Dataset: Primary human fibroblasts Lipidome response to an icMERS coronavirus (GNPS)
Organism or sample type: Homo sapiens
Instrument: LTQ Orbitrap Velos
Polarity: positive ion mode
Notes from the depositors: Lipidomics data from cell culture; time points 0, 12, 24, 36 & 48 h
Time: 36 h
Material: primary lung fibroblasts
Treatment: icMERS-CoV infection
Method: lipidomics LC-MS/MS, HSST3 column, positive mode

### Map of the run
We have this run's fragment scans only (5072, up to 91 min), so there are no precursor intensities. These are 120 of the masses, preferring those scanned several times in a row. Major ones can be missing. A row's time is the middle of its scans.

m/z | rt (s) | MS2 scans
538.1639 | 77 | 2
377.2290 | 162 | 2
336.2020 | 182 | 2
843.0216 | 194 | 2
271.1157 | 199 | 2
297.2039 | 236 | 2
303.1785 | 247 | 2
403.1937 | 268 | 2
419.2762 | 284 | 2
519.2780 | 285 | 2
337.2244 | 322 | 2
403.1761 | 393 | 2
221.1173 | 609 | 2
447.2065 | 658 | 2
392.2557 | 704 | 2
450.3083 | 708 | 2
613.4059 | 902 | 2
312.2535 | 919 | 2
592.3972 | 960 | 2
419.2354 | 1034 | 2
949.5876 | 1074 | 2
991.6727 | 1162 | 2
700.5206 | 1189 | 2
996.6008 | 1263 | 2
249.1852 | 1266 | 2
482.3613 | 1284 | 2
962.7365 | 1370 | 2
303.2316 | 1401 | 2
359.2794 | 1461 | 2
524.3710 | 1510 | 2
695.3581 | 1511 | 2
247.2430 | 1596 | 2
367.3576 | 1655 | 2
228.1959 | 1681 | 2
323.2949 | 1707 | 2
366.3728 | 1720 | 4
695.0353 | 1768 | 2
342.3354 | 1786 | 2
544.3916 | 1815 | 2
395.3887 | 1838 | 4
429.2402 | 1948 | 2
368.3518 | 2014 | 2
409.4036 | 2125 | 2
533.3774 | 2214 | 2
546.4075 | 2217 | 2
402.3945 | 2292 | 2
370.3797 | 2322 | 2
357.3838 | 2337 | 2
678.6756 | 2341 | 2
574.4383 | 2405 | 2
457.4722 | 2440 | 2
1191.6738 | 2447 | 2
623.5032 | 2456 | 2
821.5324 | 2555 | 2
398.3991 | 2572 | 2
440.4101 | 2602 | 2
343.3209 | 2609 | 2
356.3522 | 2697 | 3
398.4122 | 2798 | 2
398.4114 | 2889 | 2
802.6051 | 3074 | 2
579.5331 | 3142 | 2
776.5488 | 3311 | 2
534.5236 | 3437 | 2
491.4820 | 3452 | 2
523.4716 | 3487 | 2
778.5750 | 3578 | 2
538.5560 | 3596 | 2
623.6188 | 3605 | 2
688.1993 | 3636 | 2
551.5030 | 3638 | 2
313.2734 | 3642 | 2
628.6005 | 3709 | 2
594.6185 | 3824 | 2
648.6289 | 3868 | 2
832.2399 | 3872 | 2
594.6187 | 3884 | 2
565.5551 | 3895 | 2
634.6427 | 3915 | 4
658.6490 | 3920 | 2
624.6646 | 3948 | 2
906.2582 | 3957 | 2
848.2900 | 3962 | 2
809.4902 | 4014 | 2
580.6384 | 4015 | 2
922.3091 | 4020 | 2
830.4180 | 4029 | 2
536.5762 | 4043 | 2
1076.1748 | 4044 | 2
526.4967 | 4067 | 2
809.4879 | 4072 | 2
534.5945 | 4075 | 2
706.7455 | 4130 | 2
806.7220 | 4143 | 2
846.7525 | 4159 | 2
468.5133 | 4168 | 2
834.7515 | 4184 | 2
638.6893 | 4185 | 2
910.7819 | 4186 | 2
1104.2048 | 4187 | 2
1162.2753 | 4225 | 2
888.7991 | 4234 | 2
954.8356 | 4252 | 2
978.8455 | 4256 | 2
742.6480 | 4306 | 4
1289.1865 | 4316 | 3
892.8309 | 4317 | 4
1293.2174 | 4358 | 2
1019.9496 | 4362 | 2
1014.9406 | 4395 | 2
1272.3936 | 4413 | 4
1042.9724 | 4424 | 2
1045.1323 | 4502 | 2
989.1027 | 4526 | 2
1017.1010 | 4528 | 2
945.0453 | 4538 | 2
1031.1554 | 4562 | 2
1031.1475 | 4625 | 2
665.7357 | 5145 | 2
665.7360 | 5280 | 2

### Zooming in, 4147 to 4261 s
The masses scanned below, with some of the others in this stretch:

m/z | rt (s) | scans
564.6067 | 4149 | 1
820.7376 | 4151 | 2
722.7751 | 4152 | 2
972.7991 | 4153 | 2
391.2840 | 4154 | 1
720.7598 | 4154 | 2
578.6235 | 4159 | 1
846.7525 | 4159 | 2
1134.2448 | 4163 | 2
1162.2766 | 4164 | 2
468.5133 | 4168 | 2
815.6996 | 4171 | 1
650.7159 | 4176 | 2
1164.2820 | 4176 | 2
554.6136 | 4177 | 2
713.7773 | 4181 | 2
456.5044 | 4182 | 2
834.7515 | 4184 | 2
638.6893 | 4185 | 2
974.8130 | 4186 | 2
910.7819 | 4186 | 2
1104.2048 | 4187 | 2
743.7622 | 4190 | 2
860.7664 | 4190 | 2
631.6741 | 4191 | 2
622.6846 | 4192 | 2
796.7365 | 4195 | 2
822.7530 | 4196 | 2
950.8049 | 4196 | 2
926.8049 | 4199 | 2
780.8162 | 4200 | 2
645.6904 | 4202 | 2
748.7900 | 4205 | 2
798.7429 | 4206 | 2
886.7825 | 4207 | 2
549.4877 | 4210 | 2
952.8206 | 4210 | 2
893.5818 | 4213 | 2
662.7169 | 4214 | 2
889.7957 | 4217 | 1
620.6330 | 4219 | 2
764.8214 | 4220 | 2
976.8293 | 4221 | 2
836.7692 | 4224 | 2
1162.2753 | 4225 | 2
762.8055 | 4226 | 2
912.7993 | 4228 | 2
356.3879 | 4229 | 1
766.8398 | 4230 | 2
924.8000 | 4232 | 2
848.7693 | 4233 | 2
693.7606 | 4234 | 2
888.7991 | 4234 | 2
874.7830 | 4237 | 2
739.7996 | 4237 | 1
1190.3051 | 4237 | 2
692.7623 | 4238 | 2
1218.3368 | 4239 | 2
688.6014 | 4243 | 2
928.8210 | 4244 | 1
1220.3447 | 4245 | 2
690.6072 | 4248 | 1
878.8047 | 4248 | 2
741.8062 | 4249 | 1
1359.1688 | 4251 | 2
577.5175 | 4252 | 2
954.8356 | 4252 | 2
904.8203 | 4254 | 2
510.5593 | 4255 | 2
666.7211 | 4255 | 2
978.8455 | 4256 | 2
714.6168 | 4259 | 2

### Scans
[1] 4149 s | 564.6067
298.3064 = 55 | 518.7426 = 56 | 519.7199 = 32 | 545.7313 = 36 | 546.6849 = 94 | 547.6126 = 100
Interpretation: Best ion formula, uncertain: C38H78NO+. A better scan would help confirm this.

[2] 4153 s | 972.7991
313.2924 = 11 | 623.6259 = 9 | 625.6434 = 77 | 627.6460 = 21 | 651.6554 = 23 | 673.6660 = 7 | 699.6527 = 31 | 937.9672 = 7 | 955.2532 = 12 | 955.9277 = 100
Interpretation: Best ion formula, uncertain: C63H106NO6+.

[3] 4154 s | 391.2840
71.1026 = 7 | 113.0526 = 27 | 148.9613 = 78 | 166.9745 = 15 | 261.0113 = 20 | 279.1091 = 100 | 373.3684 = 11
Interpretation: Best ion formula, uncertain: C24H39O4+. A better scan would help confirm this. Some main peaks are unassigned, so the spectrum may be mixed.

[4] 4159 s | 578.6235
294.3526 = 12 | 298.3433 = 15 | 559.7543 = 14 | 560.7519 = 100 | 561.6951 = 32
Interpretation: Likely inorganic or metal-containing ion. A better scan would help confirm this. Estimated probability 0.72.

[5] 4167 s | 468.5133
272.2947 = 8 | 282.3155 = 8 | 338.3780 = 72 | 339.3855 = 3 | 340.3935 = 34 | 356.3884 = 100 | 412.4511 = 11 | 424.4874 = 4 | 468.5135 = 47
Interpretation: C31H66NO+; most likely C31H66NO as [M]+. No structure assigned. Estimated probability 0.83.
Peak assignments: 468.5135 C31H66NO+ (precursor); 412.4511 C27H58NO+ (C4H8 lost); 356.3884 C23H50NO+ (C8H16 lost); 340.3935 C23H50N+ (C8H16O lost); 338.3780 C23H48N+ (C8H18O lost); 282.3155 C19H40N+ (C12H26O lost); 272.2947 C17H38NO+ (C14H28 lost)

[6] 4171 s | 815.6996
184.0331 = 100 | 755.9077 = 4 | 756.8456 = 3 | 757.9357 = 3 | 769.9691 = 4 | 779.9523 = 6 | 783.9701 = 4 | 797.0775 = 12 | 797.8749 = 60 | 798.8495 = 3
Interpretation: Best ion formula, uncertain: C47H96N2O6P+. Some main peaks are unassigned, so the spectrum may be mixed.

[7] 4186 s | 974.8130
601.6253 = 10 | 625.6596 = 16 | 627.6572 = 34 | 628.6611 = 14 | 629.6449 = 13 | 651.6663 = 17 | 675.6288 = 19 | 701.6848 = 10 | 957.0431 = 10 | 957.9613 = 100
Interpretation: Best ion formula, uncertain: C63H108NO6+.

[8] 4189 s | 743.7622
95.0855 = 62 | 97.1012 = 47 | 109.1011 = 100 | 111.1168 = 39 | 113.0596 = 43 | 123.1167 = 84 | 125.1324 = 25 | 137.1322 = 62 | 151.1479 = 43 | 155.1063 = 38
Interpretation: Tentative formulas, best first: C51H99O2+, score 0.80. If right, neutral C51H98O2, [M+H]+. Under C51H99O2+: peaks explained: 155.1063 C9H15O2+, 151.1479 C11H19+, 137.1322 C10H17+, 125.1324 C9H17+, 123.1167 C9H15+, 113.0596 C6H9O2+, 111.1168 C8H15+, 109.1011 C8H13+, 97.1012 C7H13+, 95.0855 C7H11+. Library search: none.

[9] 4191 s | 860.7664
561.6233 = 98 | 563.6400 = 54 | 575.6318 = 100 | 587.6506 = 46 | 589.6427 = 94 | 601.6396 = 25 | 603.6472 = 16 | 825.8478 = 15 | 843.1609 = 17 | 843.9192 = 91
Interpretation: The ion is C54H102NO6+. A better scan would help confirm this.

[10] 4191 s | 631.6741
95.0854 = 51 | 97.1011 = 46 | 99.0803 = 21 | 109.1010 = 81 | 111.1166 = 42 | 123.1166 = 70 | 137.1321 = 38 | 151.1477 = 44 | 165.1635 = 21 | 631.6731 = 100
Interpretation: Best ion formula, uncertain: C44H87O+. Estimated probability 0.59.
Peak assignments: 631.6731 C44H87O+ (precursor); 165.1635 C12H21+; 151.1477 C11H19+; 137.1321 C10H17+; 123.1166 C9H15+; 111.1166 C8H15+; 109.1010 C8H13+; 99.0803 C6H11O+; 97.1011 C7H13+; 95.0854 C7H11+

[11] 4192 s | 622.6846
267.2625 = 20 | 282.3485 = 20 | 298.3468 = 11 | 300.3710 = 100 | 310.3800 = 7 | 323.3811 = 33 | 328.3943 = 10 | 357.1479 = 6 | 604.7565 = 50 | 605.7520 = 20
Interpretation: Best ion formula, uncertain: C42H88NO+.

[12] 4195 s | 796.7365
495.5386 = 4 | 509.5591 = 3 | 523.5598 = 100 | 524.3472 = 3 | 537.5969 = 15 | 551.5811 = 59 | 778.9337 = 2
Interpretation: Best ion formula, uncertain: C49H98NO6+. Some main peaks are unassigned, so the spectrum may be mixed.

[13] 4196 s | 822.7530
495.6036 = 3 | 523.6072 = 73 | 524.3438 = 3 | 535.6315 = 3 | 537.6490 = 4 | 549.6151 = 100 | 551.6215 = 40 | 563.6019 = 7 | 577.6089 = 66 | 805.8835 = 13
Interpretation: Best ion formula, uncertain: C51H100NO6+.

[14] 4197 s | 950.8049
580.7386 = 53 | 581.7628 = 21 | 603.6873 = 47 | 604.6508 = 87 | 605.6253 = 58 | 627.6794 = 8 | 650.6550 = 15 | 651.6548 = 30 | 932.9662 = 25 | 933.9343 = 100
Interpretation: Best ion formula, uncertain: C61H106NO6+. What was isolated is the M+2 isotope of that ion.

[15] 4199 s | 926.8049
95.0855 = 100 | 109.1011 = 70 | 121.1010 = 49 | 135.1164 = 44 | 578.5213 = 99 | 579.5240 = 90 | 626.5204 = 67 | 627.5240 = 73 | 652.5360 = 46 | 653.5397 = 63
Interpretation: Fragments with one fitting formula: 135.1164 C10H15+, 121.1010 C9H13+, 109.1011 C8H13+, 95.0855 C7H11+. No formula scored well. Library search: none.

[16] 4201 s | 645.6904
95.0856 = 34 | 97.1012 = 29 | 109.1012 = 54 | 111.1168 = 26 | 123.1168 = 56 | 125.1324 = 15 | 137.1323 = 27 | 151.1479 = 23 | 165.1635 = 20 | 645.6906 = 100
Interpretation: Best ion formula, uncertain: C45H89O+. Estimated probability 0.56.
Peak assignments: 645.6906 C45H89O+ (precursor); 165.1635 C12H21+; 151.1479 C11H19+; 137.1323 C10H17+; 125.1324 C9H17+; 123.1168 C9H15+; 111.1168 C8H15+; 109.1012 C8H13+; 97.1012 C7H13+; 95.0856 C7H11+

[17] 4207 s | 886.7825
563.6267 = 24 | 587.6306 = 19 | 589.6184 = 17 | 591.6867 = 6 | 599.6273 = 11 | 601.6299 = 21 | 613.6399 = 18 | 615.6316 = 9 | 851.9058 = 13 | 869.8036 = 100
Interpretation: Best ion formula, uncertain: C56H104NO6+. Some main peaks are unassigned, so the spectrum may be mixed.

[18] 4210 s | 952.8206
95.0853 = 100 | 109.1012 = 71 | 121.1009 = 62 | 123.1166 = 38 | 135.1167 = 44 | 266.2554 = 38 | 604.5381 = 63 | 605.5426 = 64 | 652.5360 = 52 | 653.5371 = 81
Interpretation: The ion is C61H108NO6+. Estimated probability 0.91. Class: Glycerolipids. What was isolated is the M+2 isotope of that ion.

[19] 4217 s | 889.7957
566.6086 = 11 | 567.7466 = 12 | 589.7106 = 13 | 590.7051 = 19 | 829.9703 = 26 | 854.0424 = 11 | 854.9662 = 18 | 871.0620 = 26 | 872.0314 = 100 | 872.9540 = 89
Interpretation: Best ion formula, uncertain: C55H105N2O6+. This ion alone may not settle the call.

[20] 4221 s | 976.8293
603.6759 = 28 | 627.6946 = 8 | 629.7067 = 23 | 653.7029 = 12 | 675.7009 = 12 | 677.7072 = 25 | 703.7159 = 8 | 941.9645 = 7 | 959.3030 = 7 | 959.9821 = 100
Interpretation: Best ion formula, uncertain: C63H110NO6+. A better scan would help confirm this. Some main peaks are unassigned, so the spectrum may be mixed.

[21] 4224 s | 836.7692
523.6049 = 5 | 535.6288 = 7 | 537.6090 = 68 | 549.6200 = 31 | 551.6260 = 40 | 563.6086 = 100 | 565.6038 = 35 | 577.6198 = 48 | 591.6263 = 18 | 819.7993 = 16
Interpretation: The ion is C52H102NO6+. A better scan would help confirm this.

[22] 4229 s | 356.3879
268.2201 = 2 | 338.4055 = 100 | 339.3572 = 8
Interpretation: Best ion formula, uncertain: C23H50NO+.

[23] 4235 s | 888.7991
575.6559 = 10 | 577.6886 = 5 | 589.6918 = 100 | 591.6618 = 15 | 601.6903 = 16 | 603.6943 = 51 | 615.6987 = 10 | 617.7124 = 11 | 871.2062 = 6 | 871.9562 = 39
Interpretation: Best ion formula, uncertain: C56H106NO6+.

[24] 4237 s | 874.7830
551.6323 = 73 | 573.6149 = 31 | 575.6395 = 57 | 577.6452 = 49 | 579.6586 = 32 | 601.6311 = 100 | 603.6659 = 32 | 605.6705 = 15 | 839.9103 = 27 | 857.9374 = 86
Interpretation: Best ion formula, uncertain: C55H104NO6+.

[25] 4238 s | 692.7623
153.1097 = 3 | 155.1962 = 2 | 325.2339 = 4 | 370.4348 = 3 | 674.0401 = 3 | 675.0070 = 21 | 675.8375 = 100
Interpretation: Likely inorganic or metal-containing ion. A better scan would help confirm this. Estimated probability 0.77.

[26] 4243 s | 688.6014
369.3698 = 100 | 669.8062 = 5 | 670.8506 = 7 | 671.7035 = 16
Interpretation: Best ion formula, uncertain: C47H78NO2+. A better scan would help confirm this.

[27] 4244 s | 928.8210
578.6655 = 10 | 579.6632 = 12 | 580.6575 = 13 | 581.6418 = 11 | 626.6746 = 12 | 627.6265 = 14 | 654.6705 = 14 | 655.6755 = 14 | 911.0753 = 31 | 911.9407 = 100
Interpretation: Best ion formula, uncertain: C59H108NO6+. What was isolated is the M+2 isotope of that ion.

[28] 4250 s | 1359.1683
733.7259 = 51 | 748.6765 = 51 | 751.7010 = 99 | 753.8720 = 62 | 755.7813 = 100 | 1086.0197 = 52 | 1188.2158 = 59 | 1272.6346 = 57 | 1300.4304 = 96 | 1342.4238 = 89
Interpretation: Best ion formula, uncertain: C94H152NO4+. This ion alone may not settle the call. Some main peaks are unassigned, so the spectrum may be mixed.

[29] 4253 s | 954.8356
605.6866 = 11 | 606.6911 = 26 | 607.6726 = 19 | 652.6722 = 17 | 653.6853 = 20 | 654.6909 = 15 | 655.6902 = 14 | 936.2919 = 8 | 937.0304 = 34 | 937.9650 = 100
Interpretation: Best ion formula, uncertain: C61H110NO6+. What was isolated is the M+2 isotope of that ion.

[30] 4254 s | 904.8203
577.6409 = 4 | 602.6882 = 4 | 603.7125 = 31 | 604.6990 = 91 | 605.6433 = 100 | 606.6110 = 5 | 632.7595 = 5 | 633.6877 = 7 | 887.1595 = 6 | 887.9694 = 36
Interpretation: Best ion formula, uncertain: C57H108NO6+. What was isolated is the M+2 isotope of that ion.

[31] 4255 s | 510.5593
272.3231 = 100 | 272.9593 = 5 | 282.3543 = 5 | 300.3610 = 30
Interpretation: The ion is C34H72NO+. A better scan would help confirm this. Some main peaks are unassigned, so the spectrum may be mixed.

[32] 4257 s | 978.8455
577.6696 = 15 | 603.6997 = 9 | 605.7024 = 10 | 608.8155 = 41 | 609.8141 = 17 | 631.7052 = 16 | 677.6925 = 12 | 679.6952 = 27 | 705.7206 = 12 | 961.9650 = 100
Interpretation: Best ion formula, uncertain: C63H112NO6+.

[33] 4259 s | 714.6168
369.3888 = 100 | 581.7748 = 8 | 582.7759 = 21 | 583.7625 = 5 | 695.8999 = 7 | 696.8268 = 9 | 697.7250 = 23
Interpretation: Best ion formula, uncertain: C49H80NO2+. A better scan would help confirm this. Some main peaks are unassigned, so the spectrum may be mixed.

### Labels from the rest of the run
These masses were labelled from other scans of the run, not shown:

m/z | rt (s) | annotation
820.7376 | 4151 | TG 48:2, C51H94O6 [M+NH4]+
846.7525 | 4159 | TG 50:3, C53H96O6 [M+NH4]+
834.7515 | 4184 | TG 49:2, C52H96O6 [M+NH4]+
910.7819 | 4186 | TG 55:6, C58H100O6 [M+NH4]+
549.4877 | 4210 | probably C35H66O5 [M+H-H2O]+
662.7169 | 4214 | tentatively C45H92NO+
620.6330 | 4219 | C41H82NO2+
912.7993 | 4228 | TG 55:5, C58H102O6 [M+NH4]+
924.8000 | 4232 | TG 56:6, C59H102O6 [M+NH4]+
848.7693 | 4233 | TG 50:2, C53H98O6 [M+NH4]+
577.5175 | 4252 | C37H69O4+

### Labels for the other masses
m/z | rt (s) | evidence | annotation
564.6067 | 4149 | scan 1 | tentatively C38H78NO+
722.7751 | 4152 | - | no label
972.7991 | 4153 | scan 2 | tentatively C63H106NO6+
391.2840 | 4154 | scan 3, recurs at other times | tentatively C24H39O4+ (the spectrum may be mixed) (perhaps background, or a peak's tail)
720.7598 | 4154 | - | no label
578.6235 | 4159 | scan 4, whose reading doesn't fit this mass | no label
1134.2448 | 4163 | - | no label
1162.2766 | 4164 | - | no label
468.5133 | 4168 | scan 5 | probably C31H66NO [M]+
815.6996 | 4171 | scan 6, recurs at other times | tentatively C47H96N2O6P+ (the spectrum may be mixed) (perhaps background, or a peak's tail)
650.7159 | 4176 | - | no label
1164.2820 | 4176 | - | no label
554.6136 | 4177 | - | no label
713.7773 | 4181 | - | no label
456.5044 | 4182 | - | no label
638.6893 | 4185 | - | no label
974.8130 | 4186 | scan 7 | tentatively C63H108NO6+
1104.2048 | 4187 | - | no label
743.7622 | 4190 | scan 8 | no label
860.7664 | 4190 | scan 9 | probably C54H102NO6+
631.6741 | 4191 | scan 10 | tentatively C44H87O+
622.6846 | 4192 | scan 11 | tentatively C42H88NO+
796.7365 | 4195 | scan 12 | tentatively C49H98NO6+ (the spectrum may be mixed)
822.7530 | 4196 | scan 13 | tentatively C51H100NO6+
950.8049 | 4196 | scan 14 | perhaps an isotope peak of C61H106NO6+
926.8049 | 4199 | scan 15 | no label
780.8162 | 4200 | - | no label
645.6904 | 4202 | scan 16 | tentatively C45H89O+
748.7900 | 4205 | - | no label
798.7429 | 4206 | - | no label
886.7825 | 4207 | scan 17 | tentatively C56H104NO6+ (the spectrum may be mixed)
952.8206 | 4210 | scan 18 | perhaps an isotope peak of C61H108NO6+
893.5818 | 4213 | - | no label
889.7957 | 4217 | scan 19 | tentatively C55H105N2O6+
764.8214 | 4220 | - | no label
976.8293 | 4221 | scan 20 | tentatively C63H110NO6+ (the spectrum may be mixed)
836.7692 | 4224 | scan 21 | probably C52H102NO6+
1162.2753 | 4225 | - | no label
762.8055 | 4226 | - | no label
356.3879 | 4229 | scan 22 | tentatively C23H50NO+
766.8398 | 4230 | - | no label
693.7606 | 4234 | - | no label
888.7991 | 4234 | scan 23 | tentatively C56H106NO6+
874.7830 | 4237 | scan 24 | tentatively C55H104NO6+
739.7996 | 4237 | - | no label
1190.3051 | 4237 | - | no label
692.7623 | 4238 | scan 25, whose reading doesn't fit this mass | no label
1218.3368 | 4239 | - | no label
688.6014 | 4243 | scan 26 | tentatively C47H78NO2+
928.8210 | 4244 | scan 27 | perhaps an isotope peak of C59H108NO6+
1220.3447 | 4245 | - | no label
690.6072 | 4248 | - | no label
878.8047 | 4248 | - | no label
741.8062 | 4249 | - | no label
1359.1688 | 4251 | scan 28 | tentatively C94H152NO4+ (the spectrum may be mixed)
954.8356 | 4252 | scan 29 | perhaps an isotope peak of C61H110NO6+
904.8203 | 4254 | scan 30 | perhaps an isotope peak of C57H108NO6+
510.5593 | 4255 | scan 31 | probably C34H72NO+ (the spectrum may be mixed)
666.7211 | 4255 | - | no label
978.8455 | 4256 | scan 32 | tentatively C63H112NO6+
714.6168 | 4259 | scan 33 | tentatively C49H80NO2+ (the spectrum may be mixed)